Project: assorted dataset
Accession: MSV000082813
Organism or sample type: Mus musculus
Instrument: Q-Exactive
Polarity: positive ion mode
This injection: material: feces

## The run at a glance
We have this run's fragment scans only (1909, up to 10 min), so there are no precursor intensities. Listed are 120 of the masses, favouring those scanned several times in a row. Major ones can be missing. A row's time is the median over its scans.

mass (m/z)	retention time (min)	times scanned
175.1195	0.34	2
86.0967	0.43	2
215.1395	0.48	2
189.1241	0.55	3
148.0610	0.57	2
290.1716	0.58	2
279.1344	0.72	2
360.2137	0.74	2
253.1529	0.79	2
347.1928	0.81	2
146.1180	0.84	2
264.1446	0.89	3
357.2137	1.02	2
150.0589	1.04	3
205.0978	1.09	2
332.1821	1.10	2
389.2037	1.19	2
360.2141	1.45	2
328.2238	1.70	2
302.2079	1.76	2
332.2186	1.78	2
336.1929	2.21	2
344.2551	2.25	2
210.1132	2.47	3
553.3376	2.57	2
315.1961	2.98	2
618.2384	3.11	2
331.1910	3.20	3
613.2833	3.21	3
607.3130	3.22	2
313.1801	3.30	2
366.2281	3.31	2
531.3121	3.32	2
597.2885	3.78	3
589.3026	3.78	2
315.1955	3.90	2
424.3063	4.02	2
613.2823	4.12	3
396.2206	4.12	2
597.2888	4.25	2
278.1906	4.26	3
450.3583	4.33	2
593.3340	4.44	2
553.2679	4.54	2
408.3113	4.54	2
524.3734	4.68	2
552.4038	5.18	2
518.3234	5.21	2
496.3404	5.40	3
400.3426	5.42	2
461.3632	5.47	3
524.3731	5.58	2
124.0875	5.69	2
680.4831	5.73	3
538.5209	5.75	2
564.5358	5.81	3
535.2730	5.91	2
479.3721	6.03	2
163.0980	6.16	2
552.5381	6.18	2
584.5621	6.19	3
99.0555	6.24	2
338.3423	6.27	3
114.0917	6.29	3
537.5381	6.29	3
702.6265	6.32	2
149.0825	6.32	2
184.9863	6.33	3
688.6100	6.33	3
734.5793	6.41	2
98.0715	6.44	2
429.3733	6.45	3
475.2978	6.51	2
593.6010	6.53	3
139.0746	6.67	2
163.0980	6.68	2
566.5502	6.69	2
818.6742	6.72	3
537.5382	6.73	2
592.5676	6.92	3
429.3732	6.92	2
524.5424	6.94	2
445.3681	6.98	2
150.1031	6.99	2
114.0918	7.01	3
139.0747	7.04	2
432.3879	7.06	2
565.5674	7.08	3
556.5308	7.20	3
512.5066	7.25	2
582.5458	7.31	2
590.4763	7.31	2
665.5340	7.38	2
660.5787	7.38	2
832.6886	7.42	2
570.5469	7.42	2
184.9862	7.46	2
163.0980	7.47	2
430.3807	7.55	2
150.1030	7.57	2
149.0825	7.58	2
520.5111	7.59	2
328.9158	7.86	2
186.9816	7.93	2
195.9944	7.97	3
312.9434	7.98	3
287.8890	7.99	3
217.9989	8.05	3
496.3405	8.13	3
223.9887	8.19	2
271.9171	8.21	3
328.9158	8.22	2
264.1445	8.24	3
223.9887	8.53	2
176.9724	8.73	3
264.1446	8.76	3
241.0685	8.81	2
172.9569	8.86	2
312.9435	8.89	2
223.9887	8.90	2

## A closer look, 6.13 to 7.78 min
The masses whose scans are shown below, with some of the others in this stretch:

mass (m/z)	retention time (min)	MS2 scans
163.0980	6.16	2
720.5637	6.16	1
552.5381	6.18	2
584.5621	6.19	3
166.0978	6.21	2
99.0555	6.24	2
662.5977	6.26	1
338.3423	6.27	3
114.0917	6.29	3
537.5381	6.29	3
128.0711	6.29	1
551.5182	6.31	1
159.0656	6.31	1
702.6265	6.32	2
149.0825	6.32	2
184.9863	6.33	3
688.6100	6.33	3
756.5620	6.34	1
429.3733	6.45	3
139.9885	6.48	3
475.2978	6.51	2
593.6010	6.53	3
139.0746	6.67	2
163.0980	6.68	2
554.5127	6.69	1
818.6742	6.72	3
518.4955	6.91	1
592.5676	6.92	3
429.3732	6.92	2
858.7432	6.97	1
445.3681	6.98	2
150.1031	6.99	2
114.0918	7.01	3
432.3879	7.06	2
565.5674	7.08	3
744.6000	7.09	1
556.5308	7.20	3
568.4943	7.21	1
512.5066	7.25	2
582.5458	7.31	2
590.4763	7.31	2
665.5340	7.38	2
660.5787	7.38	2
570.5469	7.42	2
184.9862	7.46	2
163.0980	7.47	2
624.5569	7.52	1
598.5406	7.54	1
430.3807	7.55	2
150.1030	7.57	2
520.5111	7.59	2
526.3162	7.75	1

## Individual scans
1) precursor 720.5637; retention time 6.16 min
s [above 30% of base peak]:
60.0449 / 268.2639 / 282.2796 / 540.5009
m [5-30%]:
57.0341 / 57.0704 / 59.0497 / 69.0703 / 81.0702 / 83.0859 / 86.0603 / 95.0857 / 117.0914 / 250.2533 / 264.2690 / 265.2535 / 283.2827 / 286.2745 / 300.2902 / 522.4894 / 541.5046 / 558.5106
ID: [M+H]+ of HexCer 33:0;O4, C39H77NO10.
Peak assignments: 558.5106: C33H68NO5+ loss of C6H10O5; 540.5009: C33H66NO4+ loss of C6H12O6; 522.4894: C33H64NO3+ loss of C6H14O7; 300.2902: C18H38NO2+; 286.2745: C17H36NO2+; 282.2796: C18H36NO+; 268.2639: C17H34NO+; 265.2535: C18H33O+; 264.2690: C18H34N+; 250.2533: C17H32N+; 117.0914: C6H13O2+; 95.0857: C7H11+; 86.0603: C4H8NO+; 83.0859: C6H11+; 81.0702: C6H9+; 69.0703: C5H9+; 60.0449: C2H6NO+; 59.0497: C3H7O+; 57.0704: C4H9+; 57.0341: C3H5O+

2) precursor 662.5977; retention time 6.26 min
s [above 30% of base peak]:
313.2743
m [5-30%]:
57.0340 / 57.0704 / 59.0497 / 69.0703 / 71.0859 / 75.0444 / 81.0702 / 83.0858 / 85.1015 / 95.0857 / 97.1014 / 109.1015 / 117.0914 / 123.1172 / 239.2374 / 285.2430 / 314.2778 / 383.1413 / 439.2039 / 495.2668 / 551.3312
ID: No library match. Formula: undetermined. Fragments with one fitting formula: 123.1172 C9H15+, 117.0914 C6H13O2+, 109.1015 C8H13+, 97.1014 C7H13+, 95.0857 C7H11+, 85.1015 C6H13+, 83.0858 C6H11+, 81.0702 C6H9+, 75.0444 C3H7O2+, 71.0859 C5H11+, 69.0703 C5H9+, 59.0497 C3H7O+, 57.0704 C4H9+, 57.0340 C3H5O+.

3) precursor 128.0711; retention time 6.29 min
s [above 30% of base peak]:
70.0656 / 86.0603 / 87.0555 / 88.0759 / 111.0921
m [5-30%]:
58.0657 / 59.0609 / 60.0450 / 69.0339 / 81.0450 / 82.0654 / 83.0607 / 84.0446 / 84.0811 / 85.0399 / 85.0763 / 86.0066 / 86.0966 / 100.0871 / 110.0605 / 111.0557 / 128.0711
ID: Best ion formula, uncertain: C6H10NO2+.
Peak assignments: 128.0711: C6H10NO2+ (precursor); 110.0605: C6H8NO+ loss of H2O; 86.0603: C4H8NO+ loss of C2H2O; 84.0811: C5H10N+ loss of CO2; 84.0446: C4H6NO+ loss of C2H4O; 82.0654: C5H8N+ loss of CH2O2; 70.0656: C4H8N+ loss of C2H2O2; 69.0339: C4H5O+ loss of C2H5NO; 60.0450: C2H6NO+ loss of C4H4O; 58.0657: C3H8N+ loss of C3H2O2

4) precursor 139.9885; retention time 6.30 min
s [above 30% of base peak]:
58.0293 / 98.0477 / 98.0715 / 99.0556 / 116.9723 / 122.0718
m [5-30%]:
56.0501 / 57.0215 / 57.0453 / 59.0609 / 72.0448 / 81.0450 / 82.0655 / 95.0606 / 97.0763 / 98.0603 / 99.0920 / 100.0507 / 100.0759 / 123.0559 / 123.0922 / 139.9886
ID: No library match. Formula: undetermined.

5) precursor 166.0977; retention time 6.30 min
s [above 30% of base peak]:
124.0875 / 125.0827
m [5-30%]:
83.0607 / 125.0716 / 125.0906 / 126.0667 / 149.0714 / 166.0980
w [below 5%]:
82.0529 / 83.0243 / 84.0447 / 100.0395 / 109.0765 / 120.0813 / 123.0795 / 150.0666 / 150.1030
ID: Likely formula C8H11N3O ([M+H]+, ion C8H12N3O+).
Peak assignments: 166.0980: C8H12N3O+ (precursor); 149.0714: C8H9N2O+ loss of NH3; 126.0667: C5H8N3O+ loss of C3H4; 125.0716: C6H9N2O+ loss of C2H3N; 124.0875: C6H10N3+ loss of C2H2O; 83.0607: C4H7N2+ loss of C4H5NO
Candidates for C8H11N3O [M+H]+, with the chance of each: N-(2,5-dimethylpyrimidin-4-yl)acetamide, CC(=O)Nc1nc(C)ncc1C (in silico) (9%); CC(=O)Nc1cnc(C)nc1C (in silico) (4%); CC(=O)Nc1nc(C)cnc1C (in silico) (4%); something else (83%)

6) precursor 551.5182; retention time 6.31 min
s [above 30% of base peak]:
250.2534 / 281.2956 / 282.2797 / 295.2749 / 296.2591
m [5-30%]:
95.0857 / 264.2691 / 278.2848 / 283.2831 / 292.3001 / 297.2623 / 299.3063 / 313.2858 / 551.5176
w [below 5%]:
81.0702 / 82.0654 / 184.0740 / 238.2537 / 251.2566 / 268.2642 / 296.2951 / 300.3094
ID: Best ion formula, uncertain: C34H67N2O3+.
Peak assignments: 551.5176: C34H67N2O3+ (precursor); 313.2858: C18H37N2O2+; 299.3063: C18H39N2O+; 296.2951: C19H38NO+; 296.2591: C18H34NO2+; 295.2749: C18H35N2O+; 292.3001: C20H38N+; 282.2797: C18H36NO+; 281.2956: C18H37N2+; 278.2848: C19H36N+; 268.2642: C17H34NO+; 264.2691: C18H34N+; 250.2534: C17H32N+; 95.0857: C7H11+

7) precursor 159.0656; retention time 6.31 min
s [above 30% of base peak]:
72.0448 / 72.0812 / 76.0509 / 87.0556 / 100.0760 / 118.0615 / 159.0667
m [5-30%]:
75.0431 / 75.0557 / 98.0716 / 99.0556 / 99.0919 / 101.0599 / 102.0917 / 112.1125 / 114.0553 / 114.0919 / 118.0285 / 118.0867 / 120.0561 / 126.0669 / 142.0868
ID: Best ion formula, uncertain: C7H11O4+. This spectrum alone may not be enough to confirm it.

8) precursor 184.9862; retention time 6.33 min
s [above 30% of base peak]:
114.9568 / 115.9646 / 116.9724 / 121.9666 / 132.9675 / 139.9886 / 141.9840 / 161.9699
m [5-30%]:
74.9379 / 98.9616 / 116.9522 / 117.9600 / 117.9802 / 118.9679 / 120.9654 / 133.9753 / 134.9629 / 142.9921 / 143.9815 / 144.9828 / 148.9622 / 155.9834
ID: Reads as inorganic or metal-containing ion.

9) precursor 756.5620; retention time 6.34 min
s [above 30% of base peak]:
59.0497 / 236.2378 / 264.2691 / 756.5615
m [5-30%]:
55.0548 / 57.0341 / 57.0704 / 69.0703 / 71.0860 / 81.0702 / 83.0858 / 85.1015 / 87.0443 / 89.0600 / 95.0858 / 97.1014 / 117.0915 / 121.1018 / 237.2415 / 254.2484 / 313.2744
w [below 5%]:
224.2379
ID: Likely the lipid HexCer 34:0;O4 (C40H79NO10, [M+Na]+). Another ion of the same compound would help confirm this.
Peak assignments: 756.5615: C40H79NNaO10+ (precursor); 313.2744: C19H37O3+; 264.2691: C18H34N+; 254.2484: C16H32NO+; 236.2378: C16H30N+; 224.2379: C15H30N+; 121.1018: C9H13+; 117.0915: C6H13O2+; 97.1014: C7H13+; 95.0858: C7H11+; 87.0443: C4H7O2+; 85.1015: C6H13+; 83.0858: C6H11+; 81.0702: C6H9+; 71.0860: C5H11+; 69.0703: C5H9+; 59.0497: C3H7O+; 57.0704: C4H9+; 57.0341: C3H5O+; 55.0548: C4H7+

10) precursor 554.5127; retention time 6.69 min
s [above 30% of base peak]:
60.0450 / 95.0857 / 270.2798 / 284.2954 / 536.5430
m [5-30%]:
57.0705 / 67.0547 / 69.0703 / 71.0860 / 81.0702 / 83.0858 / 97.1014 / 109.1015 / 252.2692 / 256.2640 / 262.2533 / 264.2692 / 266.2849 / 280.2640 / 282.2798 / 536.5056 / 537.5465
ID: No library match. Formula: undetermined. Fragments with one fitting formula: 109.1015 C8H13+, 97.1014 C7H13+, 95.0857 C7H11+, 83.0858 C6H11+, 81.0702 C6H9+, 71.0860 C5H11+, 69.0703 C5H9+, 67.0547 C5H7+, 60.0450 C2H6NO+, 57.0705 C4H9+.

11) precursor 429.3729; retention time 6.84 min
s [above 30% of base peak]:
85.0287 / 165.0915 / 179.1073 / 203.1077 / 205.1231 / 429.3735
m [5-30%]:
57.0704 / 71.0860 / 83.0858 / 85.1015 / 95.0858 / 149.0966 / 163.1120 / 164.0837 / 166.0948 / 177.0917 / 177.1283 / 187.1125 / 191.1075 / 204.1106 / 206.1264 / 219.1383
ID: The ion is C29H49O2+. A better scan would help confirm this.
Peak assignments: 429.3735: C29H49O2+ (precursor); 219.1383: C14H19O2+; 205.1231: C13H17O2+; 203.1077: C13H15O2+; 191.1075: C12H15O2+; 187.1125: C13H15O+; 179.1073: C11H15O2+; 177.1283: C12H17O+; 177.0917: C11H13O2+; 165.0915: C10H13O2+; 164.0837: C10H12O2+•; 163.1120: C11H15O+; 149.0966: C10H13O+; 95.0858: C7H11+; 85.1015: C6H13+; 85.0287: C4H5O2+; 83.0858: C6H11+; 71.0860: C5H11+; 57.0704: C4H9+
Candidates for C29H48O2 [M+H]+, with the chance of each: Cc1c(C)c2c(c(C)c1O)CCC(C)(C=CCC(C)CCCC(C)CCCC(C)C)O2 (21%); something else (79%)

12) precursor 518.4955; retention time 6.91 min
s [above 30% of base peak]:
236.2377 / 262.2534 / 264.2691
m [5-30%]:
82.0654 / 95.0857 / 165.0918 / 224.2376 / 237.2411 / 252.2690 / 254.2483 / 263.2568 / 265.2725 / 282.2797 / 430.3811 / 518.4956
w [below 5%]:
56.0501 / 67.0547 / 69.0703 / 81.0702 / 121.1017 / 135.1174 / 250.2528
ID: Fragments are those of a ceramide. Mass fits Cer 34:2;O2, C34H65NO3, as [M+H-H2O]+.
Peak assignments: 518.4956: C34H64NO2+ (precursor); 282.2797: C18H36NO+; 264.2691: C18H34N+; 262.2534: C18H32N+; 254.2483: C16H32NO+; 252.2690: C17H34N+; 250.2528: C17H32N+; 236.2377: C16H30N+; 224.2376: C15H30N+; 165.0918: C10H13O2+; 121.1017: C9H13+; 95.0857: C7H11+; 82.0654: C5H8N+; 81.0702: C6H9+; 67.0547: C5H7+

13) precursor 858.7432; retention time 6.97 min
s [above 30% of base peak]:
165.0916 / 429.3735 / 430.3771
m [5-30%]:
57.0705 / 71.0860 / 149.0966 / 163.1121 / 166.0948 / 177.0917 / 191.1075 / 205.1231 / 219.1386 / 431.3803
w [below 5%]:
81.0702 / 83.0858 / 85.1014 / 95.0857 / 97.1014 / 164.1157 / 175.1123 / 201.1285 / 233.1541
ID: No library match. Formula: undetermined. Fragments with one fitting formula: 163.1121 C11H15O+, 149.0966 C10H13O+, 71.0860 C5H11+, 57.0705 C4H9+.

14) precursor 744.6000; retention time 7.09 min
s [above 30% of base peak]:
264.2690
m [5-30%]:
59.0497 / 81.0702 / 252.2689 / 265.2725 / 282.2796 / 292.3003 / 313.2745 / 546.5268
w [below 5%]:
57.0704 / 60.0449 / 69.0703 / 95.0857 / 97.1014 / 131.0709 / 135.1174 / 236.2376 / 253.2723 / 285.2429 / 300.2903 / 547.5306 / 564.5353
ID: Likely formula C42H81NO9 ([M+H]+, ion C42H82NO9+).
Peak assignments: 564.5353: C36H70NO3+ loss of C6H12O6; 546.5268: C36H68NO2+ loss of C6H14O7; 313.2745: C19H37O3+; 300.2903: C18H38NO2+; 292.3003: C20H38N+; 285.2429: C17H33O3+; 282.2796: C18H36NO+; 264.2690: C18H34N+; 252.2689: C17H34N+; 236.2376: C16H30N+; 131.0709: C6H11O3+; 95.0857: C7H11+; 81.0702: C6H9+; 59.0497: C3H7O+

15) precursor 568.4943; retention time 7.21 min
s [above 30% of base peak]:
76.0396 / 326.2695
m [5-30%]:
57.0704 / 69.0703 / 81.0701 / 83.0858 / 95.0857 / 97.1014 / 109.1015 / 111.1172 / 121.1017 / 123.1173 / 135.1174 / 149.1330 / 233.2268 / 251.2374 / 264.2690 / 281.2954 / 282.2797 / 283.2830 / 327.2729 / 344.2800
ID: The ion is C34H66NO5+.
Peak assignments: 344.2800: C19H38NO4+; 326.2695: C19H36NO3+; 282.2797: C18H36NO+; 264.2690: C18H34N+; 251.2374: C17H31O+; 233.2268: C17H29+; 149.1330: C11H17+; 135.1174: C10H15+; 123.1173: C9H15+; 121.1017: C9H13+; 111.1172: C8H15+; 109.1015: C8H13+; 97.1014: C7H13+; 95.0857: C7H11+; 83.0858: C6H11+; 81.0701: C6H9+; 76.0396: C2H6NO2+; 69.0703: C5H9+; 57.0704: C4H9+

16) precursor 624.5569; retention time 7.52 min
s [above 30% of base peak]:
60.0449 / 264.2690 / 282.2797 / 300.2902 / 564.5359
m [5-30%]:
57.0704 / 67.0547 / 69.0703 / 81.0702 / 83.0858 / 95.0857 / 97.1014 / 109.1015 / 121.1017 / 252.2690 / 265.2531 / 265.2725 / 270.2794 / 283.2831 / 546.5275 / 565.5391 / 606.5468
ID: Likely formula C38H73NO5 ([M+H]+, ion C38H74NO5+).
Peak assignments: 606.5468: C38H72NO4+ loss of H2O; 564.5359: C36H70NO3+ loss of C2H4O2; 546.5275: C36H68NO2+ loss of C2H6O3; 300.2902: C18H38NO2+; 282.2797: C18H36NO+; 270.2794: C17H36NO+; 265.2531: C18H33O+; 264.2690: C18H34N+; 252.2690: C17H34N+; 121.1017: C9H13+; 109.1015: C8H13+; 97.1014: C7H13+; 95.0857: C7H11+; 83.0858: C6H11+; 81.0702: C6H9+; 69.0703: C5H9+; 67.0547: C5H7+; 60.0449: C2H6NO+; 57.0704: C4H9+

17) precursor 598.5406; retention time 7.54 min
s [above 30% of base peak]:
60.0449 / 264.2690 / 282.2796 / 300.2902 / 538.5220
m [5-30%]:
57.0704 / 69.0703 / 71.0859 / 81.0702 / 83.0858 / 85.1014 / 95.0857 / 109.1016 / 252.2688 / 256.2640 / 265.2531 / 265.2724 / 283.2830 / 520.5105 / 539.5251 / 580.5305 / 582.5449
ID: Likely formula C36H71NO5 ([M+H]+, ion C36H72NO5+).
Peak assignments: 580.5305: C36H70NO4+ loss of H2O; 538.5220: C34H68NO3+ loss of C2H4O2; 520.5105: C34H66NO2+ loss of C2H6O3; 300.2902: C18H38NO2+; 282.2796: C18H36NO+; 265.2531: C18H33O+; 264.2690: C18H34N+; 256.2640: C16H34NO+; 252.2688: C17H34N+; 109.1016: C8H13+; 95.0857: C7H11+; 85.1014: C6H13+; 83.0858: C6H11+; 81.0702: C6H9+; 71.0859: C5H11+; 69.0703: C5H9+; 60.0449: C2H6NO+; 57.0704: C4H9+

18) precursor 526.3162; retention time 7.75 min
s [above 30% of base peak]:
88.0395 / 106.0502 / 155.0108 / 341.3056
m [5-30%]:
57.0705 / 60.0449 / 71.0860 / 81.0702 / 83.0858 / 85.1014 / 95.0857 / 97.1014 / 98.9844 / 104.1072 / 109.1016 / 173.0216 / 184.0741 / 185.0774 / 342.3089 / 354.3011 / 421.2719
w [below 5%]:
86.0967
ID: Tentatively the lipid LPS 18:0 (C24H48NO9P, [M+H]+).
Peak assignments: 421.2719: C21H42O6P+ loss of C3H7NO3; 354.3011: C21H40NO3+ loss of C3H9O6P; 341.3056: C21H41O3+ loss of C3H8NO6P; 184.0741: C5H15NO4P+; 173.0216: C3H10O6P+; 155.0108: C3H8O5P+; 109.1016: C8H13+; 106.0502: C3H8NO3+; 104.1072: C5H14NO+; 98.9844: H4O4P+; 97.1014: C7H13+; 95.0857: C7H11+; 88.0395: C3H6NO2+; 86.0967: C5H12N+; 85.1014: C6H13+; 83.0858: C6H11+; 81.0702: C6H9+; 71.0860: C5H11+; 60.0449: C2H6NO+; 57.0705: C4H9+

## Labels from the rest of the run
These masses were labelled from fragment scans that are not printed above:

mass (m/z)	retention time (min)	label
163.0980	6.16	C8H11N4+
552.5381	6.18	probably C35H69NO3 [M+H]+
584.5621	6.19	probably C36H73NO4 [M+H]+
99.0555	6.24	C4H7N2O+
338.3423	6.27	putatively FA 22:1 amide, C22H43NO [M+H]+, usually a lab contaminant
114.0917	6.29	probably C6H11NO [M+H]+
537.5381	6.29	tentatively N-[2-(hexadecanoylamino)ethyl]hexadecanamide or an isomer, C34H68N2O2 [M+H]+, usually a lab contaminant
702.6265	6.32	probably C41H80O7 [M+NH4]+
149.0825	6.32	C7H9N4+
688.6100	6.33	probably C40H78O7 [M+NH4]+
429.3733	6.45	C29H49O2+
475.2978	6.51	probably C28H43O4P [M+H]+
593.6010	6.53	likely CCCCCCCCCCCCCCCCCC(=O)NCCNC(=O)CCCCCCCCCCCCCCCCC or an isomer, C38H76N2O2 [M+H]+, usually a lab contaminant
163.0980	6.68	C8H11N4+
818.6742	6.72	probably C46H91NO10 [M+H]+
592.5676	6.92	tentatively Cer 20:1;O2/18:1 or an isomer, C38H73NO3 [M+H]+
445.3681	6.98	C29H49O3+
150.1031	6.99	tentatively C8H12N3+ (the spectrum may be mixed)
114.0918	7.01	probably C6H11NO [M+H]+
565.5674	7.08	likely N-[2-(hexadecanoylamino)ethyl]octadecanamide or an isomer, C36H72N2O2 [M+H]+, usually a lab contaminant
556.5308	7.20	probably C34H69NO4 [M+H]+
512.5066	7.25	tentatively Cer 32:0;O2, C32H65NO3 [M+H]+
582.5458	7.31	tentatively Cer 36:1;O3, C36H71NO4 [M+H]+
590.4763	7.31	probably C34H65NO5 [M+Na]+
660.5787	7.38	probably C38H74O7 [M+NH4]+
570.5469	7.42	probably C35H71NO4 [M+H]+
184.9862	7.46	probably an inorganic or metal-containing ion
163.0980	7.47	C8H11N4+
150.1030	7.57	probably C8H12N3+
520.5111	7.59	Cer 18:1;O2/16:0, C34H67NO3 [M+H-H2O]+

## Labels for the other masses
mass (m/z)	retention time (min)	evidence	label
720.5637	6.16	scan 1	HexCer 33:0;O4, C39H77NO10 [M+H]+
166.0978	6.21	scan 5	probably C8H11N3O [M+H]+
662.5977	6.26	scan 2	no label
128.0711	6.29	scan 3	tentatively C6H10NO2+
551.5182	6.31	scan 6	tentatively C34H67N2O3+
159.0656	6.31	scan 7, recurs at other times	tentatively C7H11O4+ (perhaps background, or a peak's tail)
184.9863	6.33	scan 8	probably an inorganic or metal-containing ion
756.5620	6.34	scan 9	likely HexCer 34:0;O4, C40H79NO10 [M+Na]+
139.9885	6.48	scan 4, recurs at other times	no label (perhaps background, or a peak's tail)
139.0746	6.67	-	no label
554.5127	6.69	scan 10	no label
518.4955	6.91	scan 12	Cer 34:2;O2, C34H65NO3 [M+H-H2O]+
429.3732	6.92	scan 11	probably C29H49O2+
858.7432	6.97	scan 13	no label
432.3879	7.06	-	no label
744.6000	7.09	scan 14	probably C42H81NO9 [M+H]+
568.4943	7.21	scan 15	C34H66NO5+
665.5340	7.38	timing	probably [M+Na]+ of the molecule that gives 660.5787 (C38H74O7)
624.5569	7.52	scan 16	probably C38H73NO5 [M+H]+
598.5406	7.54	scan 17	probably C36H71NO5 [M+H]+
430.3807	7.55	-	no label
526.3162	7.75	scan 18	tentatively LPS 18:0, C24H48NO9P [M+H]+

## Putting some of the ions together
- At 7.38 min, 2 masses probably come from one molecule, C38H74O7: 660.5787 [M+NH4]+ and 665.5340 [M+Na]+.